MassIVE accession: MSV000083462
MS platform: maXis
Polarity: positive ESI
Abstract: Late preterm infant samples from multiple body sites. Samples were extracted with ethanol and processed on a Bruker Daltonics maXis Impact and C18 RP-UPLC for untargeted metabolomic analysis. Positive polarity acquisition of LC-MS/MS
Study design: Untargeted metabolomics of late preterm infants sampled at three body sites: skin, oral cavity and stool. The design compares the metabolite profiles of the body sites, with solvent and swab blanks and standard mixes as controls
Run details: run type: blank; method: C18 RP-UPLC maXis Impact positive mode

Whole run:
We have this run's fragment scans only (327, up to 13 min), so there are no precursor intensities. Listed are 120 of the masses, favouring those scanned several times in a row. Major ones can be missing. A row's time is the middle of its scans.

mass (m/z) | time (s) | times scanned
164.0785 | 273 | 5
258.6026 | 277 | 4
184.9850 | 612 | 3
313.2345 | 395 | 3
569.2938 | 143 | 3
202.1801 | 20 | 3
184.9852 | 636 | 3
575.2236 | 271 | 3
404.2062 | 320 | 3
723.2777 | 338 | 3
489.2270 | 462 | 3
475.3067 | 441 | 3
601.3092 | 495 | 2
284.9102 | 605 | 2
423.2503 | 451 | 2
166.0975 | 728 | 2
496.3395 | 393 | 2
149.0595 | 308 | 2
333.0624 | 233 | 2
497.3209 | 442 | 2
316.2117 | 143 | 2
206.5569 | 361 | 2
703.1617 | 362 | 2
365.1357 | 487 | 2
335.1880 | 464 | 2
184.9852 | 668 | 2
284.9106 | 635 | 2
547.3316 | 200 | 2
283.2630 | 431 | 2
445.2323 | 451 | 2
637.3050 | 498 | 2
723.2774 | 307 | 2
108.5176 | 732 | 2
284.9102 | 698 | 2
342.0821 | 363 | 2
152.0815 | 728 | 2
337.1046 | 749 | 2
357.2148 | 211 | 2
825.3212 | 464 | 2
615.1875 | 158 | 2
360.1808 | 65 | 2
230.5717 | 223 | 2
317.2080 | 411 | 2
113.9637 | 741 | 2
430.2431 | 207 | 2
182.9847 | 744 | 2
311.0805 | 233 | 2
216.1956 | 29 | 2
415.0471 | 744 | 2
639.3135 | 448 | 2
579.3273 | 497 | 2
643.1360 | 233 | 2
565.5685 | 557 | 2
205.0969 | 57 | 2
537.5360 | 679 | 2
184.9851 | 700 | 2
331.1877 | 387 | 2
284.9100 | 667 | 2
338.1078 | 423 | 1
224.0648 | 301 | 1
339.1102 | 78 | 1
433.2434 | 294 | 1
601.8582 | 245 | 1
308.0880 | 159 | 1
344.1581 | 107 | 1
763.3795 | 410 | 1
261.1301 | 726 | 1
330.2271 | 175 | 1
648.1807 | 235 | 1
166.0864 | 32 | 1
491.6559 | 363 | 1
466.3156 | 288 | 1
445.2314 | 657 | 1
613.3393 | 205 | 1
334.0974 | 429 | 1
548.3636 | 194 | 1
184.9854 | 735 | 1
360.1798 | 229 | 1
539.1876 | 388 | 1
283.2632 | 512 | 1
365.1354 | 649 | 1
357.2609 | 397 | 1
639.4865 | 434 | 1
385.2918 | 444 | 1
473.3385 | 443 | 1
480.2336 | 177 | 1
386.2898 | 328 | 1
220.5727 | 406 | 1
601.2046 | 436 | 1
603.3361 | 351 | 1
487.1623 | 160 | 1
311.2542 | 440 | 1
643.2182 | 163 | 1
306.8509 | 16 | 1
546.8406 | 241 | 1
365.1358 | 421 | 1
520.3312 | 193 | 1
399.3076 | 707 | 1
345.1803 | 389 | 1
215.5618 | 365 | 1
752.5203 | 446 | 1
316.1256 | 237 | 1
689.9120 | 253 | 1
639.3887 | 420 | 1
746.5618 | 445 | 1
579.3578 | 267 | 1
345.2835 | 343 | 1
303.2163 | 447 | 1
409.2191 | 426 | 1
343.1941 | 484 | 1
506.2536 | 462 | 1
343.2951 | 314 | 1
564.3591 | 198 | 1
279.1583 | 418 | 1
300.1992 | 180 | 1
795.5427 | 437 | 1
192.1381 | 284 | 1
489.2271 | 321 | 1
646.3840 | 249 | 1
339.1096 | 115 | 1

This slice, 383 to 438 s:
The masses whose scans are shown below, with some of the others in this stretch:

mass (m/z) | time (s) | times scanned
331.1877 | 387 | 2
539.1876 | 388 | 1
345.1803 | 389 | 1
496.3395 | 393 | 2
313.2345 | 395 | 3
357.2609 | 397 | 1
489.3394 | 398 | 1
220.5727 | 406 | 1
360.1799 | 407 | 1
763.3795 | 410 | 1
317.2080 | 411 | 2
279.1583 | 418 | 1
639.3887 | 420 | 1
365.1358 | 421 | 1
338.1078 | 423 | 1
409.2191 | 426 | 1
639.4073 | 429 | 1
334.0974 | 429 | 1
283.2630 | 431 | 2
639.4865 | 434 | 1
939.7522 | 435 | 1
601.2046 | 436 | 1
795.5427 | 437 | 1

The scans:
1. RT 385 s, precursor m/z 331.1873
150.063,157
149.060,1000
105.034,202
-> Tentatively 2-(2-heptoxyethoxy)ethyl benzoate, CCCCCCCOCCOCCOC(=O)c1ccccc1 (C18H28O4, [M+Na]+). Confidence 0.58.
Ranked candidates for C18H28O4 [M+Na]+: 2-(2-heptoxyethoxy)ethyl benzoate, CCCCCCCOCCOCCOC(=O)c1ccccc1, p=58%; none of these, p=42%
Peak formulas, by exact mass: m/z 149.060 C9H9O2+; m/z 105.034 C7H5O+

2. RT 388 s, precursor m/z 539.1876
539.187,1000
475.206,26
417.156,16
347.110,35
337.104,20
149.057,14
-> C27H32NaO10+; most likely C27H32O10 as [M+Na]+. No structure assigned. Confidence 0.87. Likely class: Benzene and substituted derivatives. Another ion of the same compound would help confirm this.
Peak formulas, by exact mass: m/z 539.187 precursor; m/z 149.057 C7H10NaO2+

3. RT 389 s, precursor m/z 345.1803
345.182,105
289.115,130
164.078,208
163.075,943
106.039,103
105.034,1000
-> C15H31NaO5P+; most likely C15H31O5P as [M+Na]+. No structure assigned. Confidence 0.73. Likely class: Organic phosphonic acids and derivatives. A better scan would help confirm this.
Ranked candidates for C15H31O5P [M+Na]+: butyl 3-dibutoxyphosphorylpropanoate, CCCCOC(=O)CCP(=O)(OCCCC)OCCCC, p=33%; butyl 2-dibutoxyphosphorylpropanoate, CCCCOC(=O)C(C)P(=O)(OCCCC)OCCCC, p=5%; none of these, p=62%
Peak formulas, by exact mass: m/z 345.182 precursor; m/z 105.034 C7H5O+

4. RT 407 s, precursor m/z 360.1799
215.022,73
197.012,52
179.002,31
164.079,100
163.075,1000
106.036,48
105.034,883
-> Tentatively Di(propylene glycol) dibenzoate, CC(COCC(C)OC(=O)c1ccccc1)OC(=O)c1ccccc1 (C20H22O5, [M+NH4]+). Confidence 0.63. Likely class: Benzene and substituted derivatives.
Ranked candidates for C20H22O5 [M+NH4]+: Di(propylene glycol) dibenzoate, CC(COCC(C)OC(=O)c1ccccc1)OC(=O)c1ccccc1, p=63%; 2-(2-benzoyloxypropoxy)propyl benzoate, CC(COC(=O)c1ccccc1)OCC(C)OC(=O)c1ccccc1, p=14%; 2-(1-benzoyloxypropan-2-yloxy)propyl benzoate, CC(COC(=O)c1ccccc1)OC(C)COC(=O)c1ccccc1, p=6%; 3-(3-benzoyloxypropoxy)propyl benzoate, O=C(OCCCOCCCOC(=O)c1ccccc1)c1ccccc1, p=4%; none of these, p=13%
Peak formulas, by exact mass: m/z 163.075 C10H11O2+; m/z 105.034 C7H5O+

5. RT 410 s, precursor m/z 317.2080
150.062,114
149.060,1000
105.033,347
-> Tentatively the lipid FA 18:3;O (C18H30O3, [M+Na]+). Another ion of the same compound would help confirm this. Confidence 0.63.
Peak formulas, by exact mass: m/z 149.060 C9H9O2+; m/z 105.033 C7H5O+

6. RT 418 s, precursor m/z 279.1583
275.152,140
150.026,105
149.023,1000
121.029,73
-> C16H23O4+; most likely C16H22O4 as [M+H]+. No structure assigned. Confidence 0.85. Likely class: Benzene and substituted derivatives. A better scan would help confirm this.
Peak formulas, by exact mass: m/z 149.023 C8H5O3+; m/z 121.029 C7H5O2+

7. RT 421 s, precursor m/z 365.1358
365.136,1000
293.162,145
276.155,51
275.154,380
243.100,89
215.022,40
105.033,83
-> Ion formula probably C20H22NaO5+. A better scan would help confirm this.

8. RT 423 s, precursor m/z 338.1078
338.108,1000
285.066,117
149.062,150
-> [M+Na]+ of C18H18O5, probably Diethylene glycol dibenzoate, O=C(OCCOCCOC(=O)c1ccccc1)c1ccccc1. The selected precursor is its M+1 isotope peak. Confidence 0.71.

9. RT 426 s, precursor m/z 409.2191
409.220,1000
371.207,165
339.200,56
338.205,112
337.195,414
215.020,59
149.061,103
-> Formula candidates: C17H33N2O9+ 0.15. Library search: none.

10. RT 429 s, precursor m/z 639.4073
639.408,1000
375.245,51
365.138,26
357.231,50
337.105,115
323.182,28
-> Tentatively Nonoxynol-9, CCCCCCCCCc1ccc(OCCOCCOCCOCCOCCOCCOCCOCCOCCO)cc1 (C33H60O10, [M+Na]+). Confidence 0.60. Likely class: Phenol ethers. A better scan would help confirm this.
Ranked candidates for C33H60O10 [M+Na]+: Nonoxynol-9, CCCCCCCCCc1ccc(OCCOCCOCCOCCOCCOCCOCCOCCOCCO)cc1, p=60%; CCC(C)CC(C)(CC)c1ccc(OCCOCCOCCOCCOCCOCCOCCOCCOCCO)cc1, p=4%; none of these, p=36%
Peak formulas, by exact mass: m/z 639.408 precursor; m/z 357.231 C19H33O6+

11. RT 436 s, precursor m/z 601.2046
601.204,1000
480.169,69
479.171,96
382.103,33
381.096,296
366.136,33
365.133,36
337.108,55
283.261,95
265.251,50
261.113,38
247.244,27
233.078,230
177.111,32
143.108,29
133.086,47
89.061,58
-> Ion formula probably C25H38NaO15+. The call may need more than this one scan. Confidence 0.54.
Peak formulas, by exact mass: m/z 479.171 C18H32NaO13+; m/z 365.133 C11H25O13+; m/z 337.108 C11H22NaO10+; m/z 283.261 C18H35O2+; m/z 247.244 C18H31+; m/z 233.078 C11H14NaO4+; m/z 177.111 C8H17O4+; m/z 143.108 C8H15O2+; m/z 133.086 C6H13O3+; m/z 89.061 C4H9O2+

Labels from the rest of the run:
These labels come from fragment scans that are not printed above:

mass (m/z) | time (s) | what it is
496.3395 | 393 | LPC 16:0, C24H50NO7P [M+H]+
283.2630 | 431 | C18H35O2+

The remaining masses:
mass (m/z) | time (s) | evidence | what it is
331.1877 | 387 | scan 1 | tentatively 2-(2-heptoxyethoxy)ethyl benzoate, C18H28O4 [M+Na]+, usually a lab contaminant
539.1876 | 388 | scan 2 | probably C27H32O10 [M+Na]+
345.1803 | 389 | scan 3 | probably C15H31O5P [M+Na]+
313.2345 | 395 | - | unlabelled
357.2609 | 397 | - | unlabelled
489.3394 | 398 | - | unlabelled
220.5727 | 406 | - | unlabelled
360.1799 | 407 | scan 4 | tentatively Di(propylene glycol) dibenzoate, C20H22O5 [M+NH4]+, usually a lab contaminant
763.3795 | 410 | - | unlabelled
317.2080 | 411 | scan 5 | tentatively FA 18:3;O, C18H30O3 [M+Na]+
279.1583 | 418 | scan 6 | probably C16H22O4 [M+H]+
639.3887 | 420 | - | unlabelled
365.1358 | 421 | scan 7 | tentatively C20H22NaO5+
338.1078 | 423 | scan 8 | perhaps an isotope peak of C18H18NaO5+
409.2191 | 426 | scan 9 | unlabelled
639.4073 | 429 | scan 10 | tentatively Nonoxynol-9, C33H60O10 [M+Na]+, usually a lab contaminant
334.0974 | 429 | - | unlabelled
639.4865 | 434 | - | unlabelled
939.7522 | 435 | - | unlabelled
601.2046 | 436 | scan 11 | tentatively C25H38NaO15+
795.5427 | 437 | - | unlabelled